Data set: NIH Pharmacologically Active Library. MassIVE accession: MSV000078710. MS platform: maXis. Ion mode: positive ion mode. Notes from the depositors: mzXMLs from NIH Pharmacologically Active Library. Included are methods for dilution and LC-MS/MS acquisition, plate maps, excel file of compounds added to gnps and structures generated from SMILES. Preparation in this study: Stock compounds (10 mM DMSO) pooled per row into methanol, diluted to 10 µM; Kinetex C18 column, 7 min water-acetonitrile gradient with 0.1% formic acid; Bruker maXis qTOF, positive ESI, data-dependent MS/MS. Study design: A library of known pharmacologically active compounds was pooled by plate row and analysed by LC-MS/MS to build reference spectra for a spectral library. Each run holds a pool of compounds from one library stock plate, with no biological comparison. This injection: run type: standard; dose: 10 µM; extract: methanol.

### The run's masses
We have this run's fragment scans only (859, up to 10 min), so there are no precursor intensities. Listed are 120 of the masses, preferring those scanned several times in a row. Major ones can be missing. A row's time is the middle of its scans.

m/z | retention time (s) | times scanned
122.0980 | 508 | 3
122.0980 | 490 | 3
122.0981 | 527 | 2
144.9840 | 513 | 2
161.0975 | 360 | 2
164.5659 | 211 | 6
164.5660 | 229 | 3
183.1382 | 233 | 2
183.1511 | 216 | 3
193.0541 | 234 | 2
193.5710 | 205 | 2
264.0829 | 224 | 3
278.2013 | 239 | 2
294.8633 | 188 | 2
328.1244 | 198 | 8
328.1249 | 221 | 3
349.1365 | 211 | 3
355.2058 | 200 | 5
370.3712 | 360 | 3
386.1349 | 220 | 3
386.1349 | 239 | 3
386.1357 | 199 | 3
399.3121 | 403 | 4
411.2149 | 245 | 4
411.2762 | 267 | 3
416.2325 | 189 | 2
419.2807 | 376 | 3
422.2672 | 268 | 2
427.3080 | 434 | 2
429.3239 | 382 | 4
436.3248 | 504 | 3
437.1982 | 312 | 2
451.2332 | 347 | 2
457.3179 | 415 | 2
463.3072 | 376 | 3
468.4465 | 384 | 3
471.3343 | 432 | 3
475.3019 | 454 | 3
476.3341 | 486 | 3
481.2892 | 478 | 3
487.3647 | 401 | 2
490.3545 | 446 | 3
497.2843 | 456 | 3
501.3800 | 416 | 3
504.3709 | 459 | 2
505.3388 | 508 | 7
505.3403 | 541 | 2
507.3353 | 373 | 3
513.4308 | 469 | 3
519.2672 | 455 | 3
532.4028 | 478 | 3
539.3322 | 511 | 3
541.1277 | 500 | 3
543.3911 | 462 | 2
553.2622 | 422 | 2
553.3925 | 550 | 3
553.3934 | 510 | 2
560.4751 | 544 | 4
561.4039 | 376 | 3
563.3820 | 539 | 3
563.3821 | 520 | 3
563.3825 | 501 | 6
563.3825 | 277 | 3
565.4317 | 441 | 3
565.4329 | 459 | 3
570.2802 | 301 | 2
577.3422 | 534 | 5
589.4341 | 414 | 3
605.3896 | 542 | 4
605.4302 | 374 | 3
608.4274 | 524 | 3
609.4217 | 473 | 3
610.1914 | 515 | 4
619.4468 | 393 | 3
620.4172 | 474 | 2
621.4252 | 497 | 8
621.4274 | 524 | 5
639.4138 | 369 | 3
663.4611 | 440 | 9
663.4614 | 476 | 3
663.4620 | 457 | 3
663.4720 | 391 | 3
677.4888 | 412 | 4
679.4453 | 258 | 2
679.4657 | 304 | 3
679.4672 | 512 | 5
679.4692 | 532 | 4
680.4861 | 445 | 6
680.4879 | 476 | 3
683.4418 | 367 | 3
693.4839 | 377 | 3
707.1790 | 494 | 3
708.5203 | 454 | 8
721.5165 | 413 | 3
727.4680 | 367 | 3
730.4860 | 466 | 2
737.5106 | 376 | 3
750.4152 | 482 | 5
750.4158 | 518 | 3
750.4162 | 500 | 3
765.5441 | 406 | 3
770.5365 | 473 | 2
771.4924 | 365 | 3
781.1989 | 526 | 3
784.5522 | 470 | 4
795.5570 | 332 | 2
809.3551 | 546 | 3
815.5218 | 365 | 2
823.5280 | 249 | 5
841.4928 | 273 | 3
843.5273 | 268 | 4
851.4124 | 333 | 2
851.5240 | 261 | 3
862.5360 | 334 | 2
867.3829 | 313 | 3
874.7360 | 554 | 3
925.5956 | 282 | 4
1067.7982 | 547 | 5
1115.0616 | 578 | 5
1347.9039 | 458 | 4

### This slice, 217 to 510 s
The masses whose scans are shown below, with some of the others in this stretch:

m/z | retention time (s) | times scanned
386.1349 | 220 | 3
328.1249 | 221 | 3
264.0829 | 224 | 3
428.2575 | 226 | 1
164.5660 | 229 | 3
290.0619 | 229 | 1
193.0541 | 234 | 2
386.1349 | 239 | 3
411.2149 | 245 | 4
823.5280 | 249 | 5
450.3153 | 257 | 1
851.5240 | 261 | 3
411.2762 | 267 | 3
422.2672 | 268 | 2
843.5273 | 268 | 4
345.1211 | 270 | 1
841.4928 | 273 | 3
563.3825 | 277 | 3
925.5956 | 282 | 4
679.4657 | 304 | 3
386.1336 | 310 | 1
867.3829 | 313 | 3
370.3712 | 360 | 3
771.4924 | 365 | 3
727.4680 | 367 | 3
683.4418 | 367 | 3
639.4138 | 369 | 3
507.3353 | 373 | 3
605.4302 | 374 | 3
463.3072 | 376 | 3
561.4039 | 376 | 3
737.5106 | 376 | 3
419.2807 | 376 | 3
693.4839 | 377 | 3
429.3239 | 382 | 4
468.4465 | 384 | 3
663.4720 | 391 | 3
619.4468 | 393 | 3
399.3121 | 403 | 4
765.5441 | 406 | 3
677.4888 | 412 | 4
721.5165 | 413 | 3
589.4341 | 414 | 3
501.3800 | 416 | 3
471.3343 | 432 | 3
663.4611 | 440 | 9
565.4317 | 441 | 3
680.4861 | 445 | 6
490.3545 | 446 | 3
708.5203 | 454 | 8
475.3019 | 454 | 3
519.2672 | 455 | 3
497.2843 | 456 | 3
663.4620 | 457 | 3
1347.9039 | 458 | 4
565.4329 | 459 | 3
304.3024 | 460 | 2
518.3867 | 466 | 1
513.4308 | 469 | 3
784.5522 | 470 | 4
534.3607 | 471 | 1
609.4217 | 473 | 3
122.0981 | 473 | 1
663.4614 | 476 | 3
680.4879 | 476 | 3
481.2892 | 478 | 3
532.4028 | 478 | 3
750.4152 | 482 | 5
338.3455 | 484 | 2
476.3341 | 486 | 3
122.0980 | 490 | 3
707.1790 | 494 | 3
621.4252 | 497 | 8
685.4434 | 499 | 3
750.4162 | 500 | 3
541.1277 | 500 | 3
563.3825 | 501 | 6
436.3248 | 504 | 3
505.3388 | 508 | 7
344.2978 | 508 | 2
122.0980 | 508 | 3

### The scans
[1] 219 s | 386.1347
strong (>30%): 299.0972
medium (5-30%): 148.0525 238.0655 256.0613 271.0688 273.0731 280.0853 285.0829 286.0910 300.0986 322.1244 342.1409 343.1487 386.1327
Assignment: Sarafloxacin, O=C(O)c1cn(-c2ccc(F)cc2)c2cc(N3CCNCC3)c(F)cc2c1=O; C20H17F2N3O3, [M+H]+. No standard was run. Likely class: Quinolines and derivatives.
Possible structures for C20H17F2N3O3 [M+H]+ (probability):
  Sarafloxacin, O=C(O)c1cn(-c2ccc(F)cc2)c2cc(N3CCNCC3)c(F)cc2c1=O, p=100%
  other, p=0%
Peaks:
  m/z 342.1409 C19H18F2N3O+ loss of CO2
  m/z 386.1327 C20H18F2N3O3+ (precursor)

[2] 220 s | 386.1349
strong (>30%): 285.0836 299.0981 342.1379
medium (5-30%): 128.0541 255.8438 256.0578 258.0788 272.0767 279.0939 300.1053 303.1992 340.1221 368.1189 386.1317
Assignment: Sarafloxacin, O=C(O)c1cn(-c2ccc(F)cc2)c2cc(N3CCNCC3)c(F)cc2c1=O; C20H17F2N3O3, [M+H]+. No standard was run.
Possible structures for C20H17F2N3O3 [M+H]+ (probability):
  Sarafloxacin, O=C(O)c1cn(-c2ccc(F)cc2)c2cc(N3CCNCC3)c(F)cc2c1=O, p=100%
  other, p=0%
Peaks:
  m/z 340.1221 C19H16F2N3O+ loss of CH2O2
  m/z 342.1379 C19H18F2N3O+ loss of CO2
  m/z 368.1189 C20H16F2N3O2+ loss of H2O
  m/z 386.1317 C20H18F2N3O3+ (precursor)

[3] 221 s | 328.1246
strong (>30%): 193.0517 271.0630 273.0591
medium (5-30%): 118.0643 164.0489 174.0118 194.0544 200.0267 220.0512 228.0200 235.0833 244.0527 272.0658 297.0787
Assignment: The ion is C18H19ClN3O+. Likely class: Benzoxazines.
Peaks:
  m/z 118.0643 C8H8N+
  m/z 174.0118 C10H5ClN+
  m/z 193.0517 C10H10ClN2+
  m/z 200.0267 C12H7ClN+
  m/z 220.0512 C12H11ClNO+
  m/z 228.0200 C13H7ClNO+
  m/z 235.0833 C15H11N2O+ loss of C3H8ClN
  m/z 244.0527 C14H11ClNO+ loss of C4H8N2
  m/z 271.0630 C15H12ClN2O+ loss of C3H7N
  m/z 297.0787 C17H14ClN2O+ loss of CH5N

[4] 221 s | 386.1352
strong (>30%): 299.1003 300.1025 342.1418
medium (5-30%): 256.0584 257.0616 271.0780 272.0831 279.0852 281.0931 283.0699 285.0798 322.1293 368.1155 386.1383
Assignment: Tentatively Sarafloxacin, O=C(O)c1cn(-c2ccc(F)cc2)c2cc(N3CCNCC3)c(F)cc2c1=O (C20H17F2N3O3, [M+H]+). Likely class: Quinolines and derivatives.
Possible structures for C20H17F2N3O3 [M+H]+ (probability):
  Sarafloxacin, O=C(O)c1cn(-c2ccc(F)cc2)c2cc(N3CCNCC3)c(F)cc2c1=O, p=58%
  other, p=42%
Peaks:
  m/z 256.0584 C15H8F2NO+
  m/z 283.0699 C16H9F2N2O+
  m/z 342.1418 C19H18F2N3O+ loss of CO2
  m/z 368.1155 C20H16F2N3O2+ loss of H2O

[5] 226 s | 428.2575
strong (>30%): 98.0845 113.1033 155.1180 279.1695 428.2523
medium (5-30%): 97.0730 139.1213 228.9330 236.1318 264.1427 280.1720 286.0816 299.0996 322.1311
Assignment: Tentatively Ranolazine, COc1ccccc1OCC(O)CN1CCN(CC(=O)Nc2c(C)cccc2C)CC1 (C24H33N3O4, [M+H]+). Likely class: Phenol ethers.
Possible structures for C24H33N3O4 [M+H]+ (probability):
  Ranolazine, COc1ccccc1OCC(O)CN1CCN(CC(=O)Nc2c(C)cccc2C)CC1, p=58%
  COc1ccccc1OCC(O)CN1CCN(CC(=O)Nc2ccc(C)cc2C)CC1, p=8%
  other, p=34%
Peaks:
  m/z 139.1213 C8H15N2+
  m/z 155.1180 C8H15N2O+
  m/z 279.1695 C15H23N2O3+
  m/z 286.0816 C14H12N3O4+
  m/z 299.0996 C16H15N2O4+
  m/z 428.2523 C24H34N3O4+ (precursor)

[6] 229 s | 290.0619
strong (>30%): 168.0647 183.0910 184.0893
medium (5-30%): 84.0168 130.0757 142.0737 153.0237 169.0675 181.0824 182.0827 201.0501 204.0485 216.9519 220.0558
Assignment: Ion formula probably C13H12N3O3S+.

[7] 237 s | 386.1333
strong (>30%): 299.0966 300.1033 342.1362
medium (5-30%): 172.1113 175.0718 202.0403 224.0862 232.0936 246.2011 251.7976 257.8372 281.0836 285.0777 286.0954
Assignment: Tentatively Sarafloxacin, O=C(O)c1cn(-c2ccc(F)cc2)c2cc(N3CCNCC3)c(F)cc2c1=O (C20H17F2N3O3, [M+H]+). Likely class: Quinolines and derivatives.
Possible structures for C20H17F2N3O3 [M+H]+ (probability):
  Sarafloxacin, O=C(O)c1cn(-c2ccc(F)cc2)c2cc(N3CCNCC3)c(F)cc2c1=O, p=58%
  other, p=42%
Peaks:
  m/z 342.1362 C19H18F2N3O+ loss of CO2

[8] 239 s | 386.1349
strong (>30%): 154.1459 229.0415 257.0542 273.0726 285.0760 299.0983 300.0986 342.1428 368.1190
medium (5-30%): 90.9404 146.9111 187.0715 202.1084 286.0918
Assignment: Sarafloxacin, O=C(O)c1cn(-c2ccc(F)cc2)c2cc(N3CCNCC3)c(F)cc2c1=O; C20H17F2N3O3, [M+H]+. No standard was run. Likely class: Quinolines and derivatives.
Possible structures for C20H17F2N3O3 [M+H]+ (probability):
  Sarafloxacin, O=C(O)c1cn(-c2ccc(F)cc2)c2cc(N3CCNCC3)c(F)cc2c1=O, p=100%
  other, p=0%
Peaks:
  m/z 257.0542 C14H7F2N2O+
  m/z 342.1428 C19H18F2N3O+ loss of CO2
  m/z 368.1190 C20H16F2N3O2+ loss of H2O

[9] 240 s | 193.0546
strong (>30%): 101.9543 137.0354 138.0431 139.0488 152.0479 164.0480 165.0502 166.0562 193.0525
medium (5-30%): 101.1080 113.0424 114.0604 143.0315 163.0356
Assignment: The ion is C10H10ClN2+. May be an in-source fragment. Some main peaks are unassigned, so the spectrum may be mixed.

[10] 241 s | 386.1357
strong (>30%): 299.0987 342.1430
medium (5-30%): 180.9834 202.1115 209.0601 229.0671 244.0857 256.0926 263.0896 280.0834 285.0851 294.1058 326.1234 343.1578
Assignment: Sarafloxacin, O=C(O)c1cn(-c2ccc(F)cc2)c2cc(N3CCNCC3)c(F)cc2c1=O; C20H17F2N3O3, [M+H]+. No standard was run.
Possible structures for C20H17F2N3O3 [M+H]+ (probability):
  Sarafloxacin, O=C(O)c1cn(-c2ccc(F)cc2)c2cc(N3CCNCC3)c(F)cc2c1=O, p=100%
  other, p=0%
Peaks:
  m/z 256.0926 C16H12F2N+
  m/z 263.0896 C15H13F2O2+
  m/z 285.0851 C16H11F2N2O+
  m/z 342.1430 C19H18F2N3O+ loss of CO2

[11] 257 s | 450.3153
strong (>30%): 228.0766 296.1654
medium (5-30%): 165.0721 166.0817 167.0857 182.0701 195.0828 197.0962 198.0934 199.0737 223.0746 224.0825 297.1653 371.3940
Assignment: Snc 80, C=CCN1CC(C)N(C(c2ccc(C(=O)N(CC)CC)cc2)c2cccc(OC)c2)CC1C; C28H39N3O2, [M+H]+. No standard was run. Likely class: Benzene and substituted derivatives.
Possible structures for C28H39N3O2 [M+H]+ (probability):
  Snc 80, C=CCN1CC(C)N(C(c2ccc(C(=O)N(CC)CC)cc2)c2cccc(OC)c2)CC1C, p=93%
  other, p=7%
Peaks:
  m/z 167.0857 C13H11+
  m/z 182.0701 C11H8N3+
  m/z 197.0962 C14H13O+
  m/z 199.0737 C13H11O2+
  m/z 223.0746 C15H11O2+
  m/z 224.0825 C13H10N3O+
  m/z 228.0766 C12H10N3O2+
  m/z 296.1654 C19H22NO2+ from *C(c1ccc(C(=O)N(CC)CC)cc1)c1cccc(OC)c1

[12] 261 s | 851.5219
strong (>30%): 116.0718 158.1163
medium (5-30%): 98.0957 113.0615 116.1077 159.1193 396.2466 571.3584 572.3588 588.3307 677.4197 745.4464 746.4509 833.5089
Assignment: Tentatively 1-[2-(benzhydryloxy)ethyl]-4-(3-phenylpropyl)piperazine, c1ccc(CCCN2CCN(CCOC(c3ccccc3)c3ccccc3)CC2)cc1 (C28H34N2O, [2M+Na]+). Another ion of the same compound would help confirm this.
Peaks:
  m/z 98.0957 C6H12N+
  m/z 116.0718 C5H10NO2+
  m/z 116.1077 C6H14NO+
  m/z 158.1163 C8H16NO2+
  m/z 833.5089 C56H66N4NaO+ loss of H2O

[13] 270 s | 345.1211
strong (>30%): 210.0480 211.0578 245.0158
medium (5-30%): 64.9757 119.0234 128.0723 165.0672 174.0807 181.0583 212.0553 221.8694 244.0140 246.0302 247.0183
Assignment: Tentatively Clorotepine, CN1CCN(C2Cc3ccccc3Sc3ccc(Cl)cc32)CC1 (C19H21ClN2S, [M+H]+). Some main peaks are unassigned, so the spectrum may be mixed.

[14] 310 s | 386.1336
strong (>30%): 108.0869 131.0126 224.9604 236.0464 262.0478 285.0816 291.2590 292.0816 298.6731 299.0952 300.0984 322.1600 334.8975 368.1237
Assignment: Sarafloxacin, O=C(O)c1cn(-c2ccc(F)cc2)c2cc(N3CCNCC3)c(F)cc2c1=O; C20H17F2N3O3, [M+H]+. No standard was run. Some main peaks are unassigned, so the spectrum may be mixed.

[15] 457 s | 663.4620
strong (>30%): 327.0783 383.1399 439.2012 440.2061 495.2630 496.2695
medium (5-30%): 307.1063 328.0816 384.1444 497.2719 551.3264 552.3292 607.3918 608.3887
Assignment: Likely Tris(2,4-di-tert-butylphenyl)phosphate, CC(C)(C)c1ccc(OP(=O)(Oc2ccc(C(C)(C)C)cc2C(C)(C)C)Oc2ccc(C(C)(C)C)cc2C(C)(C)C)c(C(C)(C)C)c1 (C42H63O4P, [M+H]+). Likely class: Organic phosphoric acids and derivatives.
Possible structures for C42H63O4P [M+H]+ (probability):
  Tris(2,4-di-tert-butylphenyl)phosphate, CC(C)(C)c1ccc(OP(=O)(Oc2ccc(C(C)(C)C)cc2C(C)(C)C)Oc2ccc(C(C)(C)C)cc2C(C)(C)C)c(C(C)(C)C)c1, p=80%
  other, p=20%
Peaks:
  m/z 307.1063 C16H20O4P+
  m/z 383.1399 C22H24O4P+
  m/z 439.2012 C26H32O4P+
  m/z 495.2630 C30H40O4P+
  m/z 551.3264 C34H48O4P+
  m/z 607.3918 C38H56O4P+ loss of C4H8

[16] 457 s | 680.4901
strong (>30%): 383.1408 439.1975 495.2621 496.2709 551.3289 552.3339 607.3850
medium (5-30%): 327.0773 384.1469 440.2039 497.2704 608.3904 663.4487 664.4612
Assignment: The ion is C42H67NO4P+. Likely class: Organic phosphoric acids and derivatives.
Peaks:
  m/z 383.1408 C22H24O4P+
  m/z 439.1975 C26H32O4P+
  m/z 495.2621 C30H40O4P+
  m/z 551.3289 C34H48O4P+
  m/z 607.3850 C38H56O4P+ loss of C4H11N
  m/z 608.3904 C37H55NO4P+ loss of C5H12
  m/z 663.4487 C42H64O4P+ loss of NH3

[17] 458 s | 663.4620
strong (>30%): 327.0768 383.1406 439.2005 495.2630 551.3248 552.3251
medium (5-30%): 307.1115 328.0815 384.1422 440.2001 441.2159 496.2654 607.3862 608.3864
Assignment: Tentatively Tris(2,4-di-tert-butylphenyl)phosphate, CC(C)(C)c1ccc(OP(=O)(Oc2ccc(C(C)(C)C)cc2C(C)(C)C)Oc2ccc(C(C)(C)C)cc2C(C)(C)C)c(C(C)(C)C)c1 (C42H63O4P, [M+H]+). Likely class: Organic phosphoric acids and derivatives.
Possible structures for C42H63O4P [M+H]+ (probability):
  Tris(2,4-di-tert-butylphenyl)phosphate, CC(C)(C)c1ccc(OP(=O)(Oc2ccc(C(C)(C)C)cc2C(C)(C)C)Oc2ccc(C(C)(C)C)cc2C(C)(C)C)c(C(C)(C)C)c1, p=54%
  other, p=46%
Peaks:
  m/z 383.1406 C22H24O4P+
  m/z 439.2005 C26H32O4P+
  m/z 441.2159 C26H34O4P+
  m/z 495.2630 C30H40O4P+
  m/z 551.3248 C34H48O4P+
  m/z 607.3862 C38H56O4P+ loss of C4H8

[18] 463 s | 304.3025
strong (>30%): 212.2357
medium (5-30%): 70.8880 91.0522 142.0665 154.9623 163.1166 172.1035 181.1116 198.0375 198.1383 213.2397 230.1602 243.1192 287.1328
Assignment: The ion is C21H38N+. Some main peaks are unassigned, so the spectrum may be mixed.

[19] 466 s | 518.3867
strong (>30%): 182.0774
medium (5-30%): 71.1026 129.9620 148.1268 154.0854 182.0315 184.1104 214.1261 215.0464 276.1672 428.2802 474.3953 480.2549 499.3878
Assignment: Ion C29H53NNaO5+, likely [M+Na]+ of C29H53NO5; structure open.
Possible structures for C29H53NO5 [M+Na]+ (probability):
  CCCCCCCCCCCC(CC1OC(=O)C1CCCCCC)OC(=O)C(NC=O)C(C)CC, p=20%
  Orlistat, CCCCCCCCCCCC(CC1OC(=O)C1CCCCCC)OC(=O)C(CC(C)C)NC=O, p=11%
  CCCCCCCCCCCC(CC1OC(=O)C1CCCCCC)OC(=O)C(NC(C)=O)C(C)C, p=7%
  CCCCCCCCCCCC1CC(OC(=O)C(CC(C)C)NC=O)C(CCCCCC)C(=O)O1, p=5%
  CCCCCCCCCC(CC1OC(=O)C1CCCCCCCC)OC(=O)C(CC(C)C)NC=O, p=4%
  other, p=53%
Peaks:
  m/z 154.0854 C8H12NO2+
  m/z 182.0774 C7H13NNaO3+
  m/z 474.3953 C28H53NNaO3+ loss of CO2

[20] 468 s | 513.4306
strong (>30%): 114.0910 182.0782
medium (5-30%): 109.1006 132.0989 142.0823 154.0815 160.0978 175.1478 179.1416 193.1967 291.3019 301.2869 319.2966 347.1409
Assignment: Appears at about the same time as scan 19, and the two masses fit one molecule, C29H53NO5, as [M+Na]+ there and [M+NH4]+ here. So this ion is probably C29H57N2O5+.
Peaks:
  m/z 109.1006 C8H13+
  m/z 114.0910 C6H12NO+
  m/z 160.0978 C7H14NO3+
  m/z 175.1478 C13H19+
  m/z 179.1416 C12H19O+
  m/z 193.1967 C14H25+
  m/z 291.3019 C21H39+
  m/z 301.2869 C17H37N2O2+

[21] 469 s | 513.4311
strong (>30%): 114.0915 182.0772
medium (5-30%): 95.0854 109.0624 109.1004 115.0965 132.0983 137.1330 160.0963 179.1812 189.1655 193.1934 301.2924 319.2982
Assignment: Elutes with scan 19, and the two masses fit one molecule, C29H53NO5, as [M+Na]+ there and [M+NH4]+ here. The ion is then C29H57N2O5+.

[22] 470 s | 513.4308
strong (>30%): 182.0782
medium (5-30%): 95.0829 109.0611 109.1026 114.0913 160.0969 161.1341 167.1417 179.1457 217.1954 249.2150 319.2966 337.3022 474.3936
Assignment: Comes out with scan 19, and the two masses fit one molecule, C29H53NO5, as [M+Na]+ there and [M+NH4]+ here. That would make the ion C29H57N2O5+.

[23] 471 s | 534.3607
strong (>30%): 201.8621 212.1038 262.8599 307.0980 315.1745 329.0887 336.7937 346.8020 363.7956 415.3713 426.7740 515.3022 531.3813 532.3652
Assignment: Ion formula probably C29H53KNO5+. Another ion of the same compound would help confirm this. Some main peaks are unassigned, so the spectrum may be mixed.

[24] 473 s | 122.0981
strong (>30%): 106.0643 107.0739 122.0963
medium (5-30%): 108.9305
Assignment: Ion formula probably C8H12N+.
Possible structures for C8H11N [M+H]+ (probability):
  N,N-Dimethylaniline, CN(C)c1ccccc1, p=48%
  other, p=52%
Peaks:
  m/z 106.0643 C7H8N+ loss of CH4
  m/z 122.0963 C8H12N+ (precursor)

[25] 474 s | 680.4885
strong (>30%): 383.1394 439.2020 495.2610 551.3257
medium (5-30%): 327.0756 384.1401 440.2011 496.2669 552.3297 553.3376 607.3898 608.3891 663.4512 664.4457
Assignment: The ion is C42H67NO4P+. Likely class: Organic phosphoric acids and derivatives.
Peaks:
  m/z 383.1394 C22H24O4P+
  m/z 439.2020 C26H32O4P+
  m/z 440.2011 C25H31NO4P+
  m/z 495.2610 C30H40O4P+
  m/z 551.3257 C34H48O4P+
  m/z 553.3376 C34H50O4P+
  m/z 607.3898 C38H56O4P+ loss of C4H11N
  m/z 608.3891 C37H55NO4P+ loss of C5H12
  m/z 663.4512 C42H64O4P+ loss of NH3
  m/z 664.4457 C41H63NO4P+ loss of CH4

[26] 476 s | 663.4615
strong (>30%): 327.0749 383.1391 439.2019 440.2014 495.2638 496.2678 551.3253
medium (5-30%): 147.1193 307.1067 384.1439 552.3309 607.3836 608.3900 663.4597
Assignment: Likely Tris(2,4-di-tert-butylphenyl)phosphate, CC(C)(C)c1ccc(OP(=O)(Oc2ccc(C(C)(C)C)cc2C(C)(C)C)Oc2ccc(C(C)(C)C)cc2C(C)(C)C)c(C(C)(C)C)c1 (C42H63O4P, [M+H]+). Likely class: Organic phosphoric acids and derivatives.
Possible structures for C42H63O4P [M+H]+ (probability):
  Tris(2,4-di-tert-butylphenyl)phosphate, CC(C)(C)c1ccc(OP(=O)(Oc2ccc(C(C)(C)C)cc2C(C)(C)C)Oc2ccc(C(C)(C)C)cc2C(C)(C)C)c(C(C)(C)C)c1, p=81%
  other, p=19%
Peaks:
  m/z 307.1067 C16H20O4P+
  m/z 327.0749 C18H16O4P+
  m/z 383.1391 C22H24O4P+
  m/z 439.2019 C26H32O4P+
  m/z 495.2638 C30H40O4P+
  m/z 551.3253 C34H48O4P+
  m/z 607.3836 C38H56O4P+ loss of C4H8
  m/z 663.4597 C42H64O4P+ (precursor)

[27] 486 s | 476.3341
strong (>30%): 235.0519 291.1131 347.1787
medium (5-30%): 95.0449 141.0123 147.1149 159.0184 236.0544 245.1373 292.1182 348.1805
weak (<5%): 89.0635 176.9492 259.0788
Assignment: Tentatively bis(2,4-ditert-butylphenyl) hydrogen phosphite, CC(C)(C)c1ccc(OP(O)Oc2ccc(C(C)(C)C)cc2C(C)(C)C)c(C(C)(C)C)c1 (C28H43O3P, [M+NH4]+). This scan alone may not settle the call.
Possible structures for C28H43O3P [M+NH4]+ (probability):
  bis(2,4-ditert-butylphenyl) hydrogen phosphite, CC(C)(C)c1ccc(OP(O)Oc2ccc(C(C)(C)C)cc2C(C)(C)C)c(C(C)(C)C)c1, p=53%
  other, p=47%
Peaks:
  m/z 147.1149 C11H15+
  m/z 159.0184 C6H8O3P+
  m/z 291.1131 C16H20O3P+
  m/z 347.1787 C20H28O3P+

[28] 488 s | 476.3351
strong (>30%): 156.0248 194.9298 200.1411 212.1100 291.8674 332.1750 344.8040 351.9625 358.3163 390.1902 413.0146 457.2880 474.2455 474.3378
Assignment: Ion formula probably C28H47NO3P+. This scan alone may not settle the call. Some main peaks are unassigned, so the spectrum may be mixed.

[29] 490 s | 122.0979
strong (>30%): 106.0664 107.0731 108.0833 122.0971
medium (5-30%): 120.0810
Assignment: Ion C8H12N+, likely [M+H]+ of C8H11N; structure open. This scan alone may not settle the call.
Possible structures for C8H11N [M+H]+ (probability):
  2,4,6-Trimethylpyridine, Cc1cc(C)nc(C)c1, p=11%
  N,N-Dimethylaniline, CN(C)c1ccccc1, p=5%
  other, p=84%
Peaks:
  m/z 106.0664 C7H8N+ loss of CH4
  m/z 122.0971 C8H12N+ (precursor)

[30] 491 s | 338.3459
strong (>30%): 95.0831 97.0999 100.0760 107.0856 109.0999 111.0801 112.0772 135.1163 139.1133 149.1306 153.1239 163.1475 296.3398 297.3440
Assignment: Ion C22H44NO+, likely [M+H]+ of C22H43NO; structure open. This scan alone may not settle the call.
Peaks:
  m/z 97.0999 C7H13+
  m/z 100.0760 C5H10NO+
  m/z 107.0856 C8H11+
  m/z 109.0999 C8H13+
  m/z 111.0801 C7H11O+
  m/z 112.0772 C6H10NO+
  m/z 135.1163 C10H15+
  m/z 149.1306 C11H17+
  m/z 163.1475 C12H19+

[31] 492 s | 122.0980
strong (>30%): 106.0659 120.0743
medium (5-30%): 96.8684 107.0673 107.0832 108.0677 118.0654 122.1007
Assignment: Ion formula probably C8H12N+. This scan alone may not settle the call. Some main peaks are unassigned, so the spectrum may be mixed.

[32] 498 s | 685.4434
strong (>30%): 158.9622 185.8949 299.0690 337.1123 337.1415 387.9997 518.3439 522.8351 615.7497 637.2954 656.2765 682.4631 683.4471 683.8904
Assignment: Ion formula probably C42H63NaO4P+. Another ion of the same compound would help confirm this.

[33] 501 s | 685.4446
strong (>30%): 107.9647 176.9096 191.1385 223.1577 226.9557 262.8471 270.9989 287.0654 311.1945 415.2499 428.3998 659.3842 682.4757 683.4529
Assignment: Ion formula probably C42H63NaO4P+. Another ion of the same compound would help confirm this.

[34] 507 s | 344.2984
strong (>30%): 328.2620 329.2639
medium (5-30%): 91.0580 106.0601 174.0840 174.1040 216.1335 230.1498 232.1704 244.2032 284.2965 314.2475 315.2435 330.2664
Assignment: Ion formula probably C23H38NO+. This scan alone may not settle the call.
Peaks:
  m/z 232.1704 C15H22NO+
  m/z 244.2032 C17H26N+
  m/z 314.2475 C21H32NO+ loss of C2H6
  m/z 328.2620 C22H34NO+ loss of CH4

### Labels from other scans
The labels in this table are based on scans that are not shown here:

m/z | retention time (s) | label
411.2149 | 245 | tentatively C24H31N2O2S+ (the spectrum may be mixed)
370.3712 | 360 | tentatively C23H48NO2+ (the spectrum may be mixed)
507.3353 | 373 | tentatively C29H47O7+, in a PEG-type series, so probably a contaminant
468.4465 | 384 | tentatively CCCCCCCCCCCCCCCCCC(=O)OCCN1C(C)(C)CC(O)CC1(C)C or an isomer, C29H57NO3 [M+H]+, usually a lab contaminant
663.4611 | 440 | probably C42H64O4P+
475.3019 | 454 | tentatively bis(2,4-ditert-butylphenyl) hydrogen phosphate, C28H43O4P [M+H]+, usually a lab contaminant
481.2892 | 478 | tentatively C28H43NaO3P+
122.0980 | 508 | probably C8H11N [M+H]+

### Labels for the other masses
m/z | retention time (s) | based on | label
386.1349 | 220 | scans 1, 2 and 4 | Sarafloxacin, C20H17F2N3O3 [M+H]+
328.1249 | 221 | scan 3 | C18H19ClN3O+
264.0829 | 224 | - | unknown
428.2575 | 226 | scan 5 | tentatively Ranolazine, C24H33N3O4 [M+H]+
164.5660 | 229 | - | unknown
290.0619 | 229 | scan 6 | tentatively C13H12N3O3S+
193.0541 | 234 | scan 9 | probably C10H10ClN2+ (the spectrum may be mixed)
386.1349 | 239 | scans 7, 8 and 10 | Sarafloxacin, C20H17F2N3O3 [M+H]+
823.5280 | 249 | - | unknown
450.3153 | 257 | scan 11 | Snc 80, C28H39N3O2 [M+H]+
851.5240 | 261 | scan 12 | tentatively 1-[2-(benzhydryloxy)ethyl]-4-(3-phenylpropyl)piperazine, C28H34N2O [2M+Na]+
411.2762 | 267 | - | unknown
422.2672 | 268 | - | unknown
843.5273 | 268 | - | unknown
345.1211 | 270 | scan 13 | tentatively Clorotepine, C19H21ClN2S [M+H]+ (the spectrum may be mixed)
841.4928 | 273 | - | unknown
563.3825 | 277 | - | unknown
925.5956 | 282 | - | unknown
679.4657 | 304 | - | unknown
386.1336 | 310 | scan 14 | likely Sarafloxacin, C20H17F2N3O3 [M+H]+ (the spectrum may be mixed)
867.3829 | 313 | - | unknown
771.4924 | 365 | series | probably a PEG-type polymer or detergent, one of a series 44.026 Da apart in neutral mass
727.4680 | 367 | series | probably a PEG-type polymer or detergent, one of a series 44.026 Da apart in neutral mass
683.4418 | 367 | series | probably a PEG-type polymer or detergent, one of a series 44.026 Da apart in neutral mass
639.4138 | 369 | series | probably a PEG-type polymer or detergent, one of a series 44.026 Da apart in neutral mass
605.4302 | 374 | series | probably a PEG-type polymer or detergent, one of a series 44.026 Da apart in neutral mass
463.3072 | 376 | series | probably a PEG-type polymer or detergent, one of a series 44.026 Da apart in neutral mass
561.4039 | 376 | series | probably a PEG-type polymer or detergent, one of a series 44.026 Da apart in neutral mass
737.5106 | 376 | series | probably a PEG-type polymer or detergent, one of a series 44.026 Da apart in neutral mass
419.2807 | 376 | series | probably a PEG-type polymer or detergent, one of a series 44.026 Da apart in neutral mass
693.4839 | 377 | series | probably a PEG-type polymer or detergent, one of a series 44.026 Da apart in neutral mass
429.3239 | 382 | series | probably a PEG-type polymer or detergent, one of a series 44.026 Da apart in neutral mass
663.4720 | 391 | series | probably a PEG-type polymer or detergent, one of a series 44.026 Da apart in neutral mass
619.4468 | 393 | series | probably a PEG-type polymer or detergent, one of a series 44.026 Da apart in neutral mass
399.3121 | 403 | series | probably a PEG-type polymer or detergent, one of a series 44.026 Da apart in neutral mass
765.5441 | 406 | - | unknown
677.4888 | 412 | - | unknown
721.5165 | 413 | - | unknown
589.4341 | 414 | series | probably a PEG-type polymer or detergent, one of a series 44.026 Da apart in neutral mass
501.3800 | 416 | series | probably a PEG-type polymer or detergent, one of a series 44.026 Da apart in neutral mass
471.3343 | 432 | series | probably a PEG-type polymer or detergent, one of a series 44.026 Da apart in neutral mass
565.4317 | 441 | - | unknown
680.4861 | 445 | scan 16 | C42H67NO4P+
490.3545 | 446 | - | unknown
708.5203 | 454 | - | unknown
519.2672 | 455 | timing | probably [M+2Na-H]+ of the molecule that gives 475.3019 (C28H43O4P), usually a lab contaminant
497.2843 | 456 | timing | probably [M+Na]+ of the molecule that gives 475.3019 (C28H43O4P), usually a lab contaminant
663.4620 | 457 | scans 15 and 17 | likely Tris(2,4-di-tert-butylphenyl)phosphate, C42H63O4P [M+H]+, usually a lab contaminant
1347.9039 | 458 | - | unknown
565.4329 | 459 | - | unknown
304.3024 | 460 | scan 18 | probably C21H38N+ (the spectrum may be mixed)
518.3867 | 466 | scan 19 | probably C29H53NO5 [M+Na]+
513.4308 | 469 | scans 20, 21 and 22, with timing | probably [M+NH4]+ of the molecule that gives 518.3867 (C29H53NO5)
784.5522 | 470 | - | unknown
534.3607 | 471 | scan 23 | tentatively C29H53KNO5+ (the spectrum may be mixed)
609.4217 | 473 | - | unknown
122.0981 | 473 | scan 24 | tentatively C8H12N+
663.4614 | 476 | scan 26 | likely Tris(2,4-di-tert-butylphenyl)phosphate, C42H63O4P [M+H]+, usually a lab contaminant
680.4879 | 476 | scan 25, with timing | probably [M+NH4]+ of the molecule that gives 663.4614 (likely Tris(2,4-di-tert-butylphenyl)phosphate), usually a lab contaminant
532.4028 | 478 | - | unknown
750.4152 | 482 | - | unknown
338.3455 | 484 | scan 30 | probably C22H43NO [M+H]+
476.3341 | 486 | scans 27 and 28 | tentatively bis(2,4-ditert-butylphenyl) hydrogen phosphite, C28H43O3P [M+NH4]+, usually a lab contaminant
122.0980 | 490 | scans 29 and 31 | probably C8H11N [M+H]+
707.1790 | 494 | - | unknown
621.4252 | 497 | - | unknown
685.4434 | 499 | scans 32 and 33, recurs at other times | tentatively C42H63NaO4P+ (perhaps background, or a peak's tail)
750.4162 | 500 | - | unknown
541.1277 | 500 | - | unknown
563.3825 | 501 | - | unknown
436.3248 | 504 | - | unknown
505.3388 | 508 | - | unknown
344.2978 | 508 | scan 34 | tentatively C23H38NO+

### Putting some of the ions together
- At 454 s, 3 masses probably come from one molecule, tentatively bis(2,4-ditert-butylphenyl) hydrogen phosphate (C28H43O4P), usually a lab contaminant: 475.3019 [M+H]+, 497.2843 [M+Na]+ and 519.2672 [M+2Na-H]+.
- At 466 s, 2 masses probably come from one molecule, C29H53NO5: 518.3867 [M+Na]+ and 513.4308 [M+NH4]+.
- At 476 s, 2 masses probably come from one molecule, likely Tris(2,4-di-tert-butylphenyl)phosphate (C42H63O4P), usually a lab contaminant: 663.4614 [M+H]+ and 680.4879 [M+NH4]+.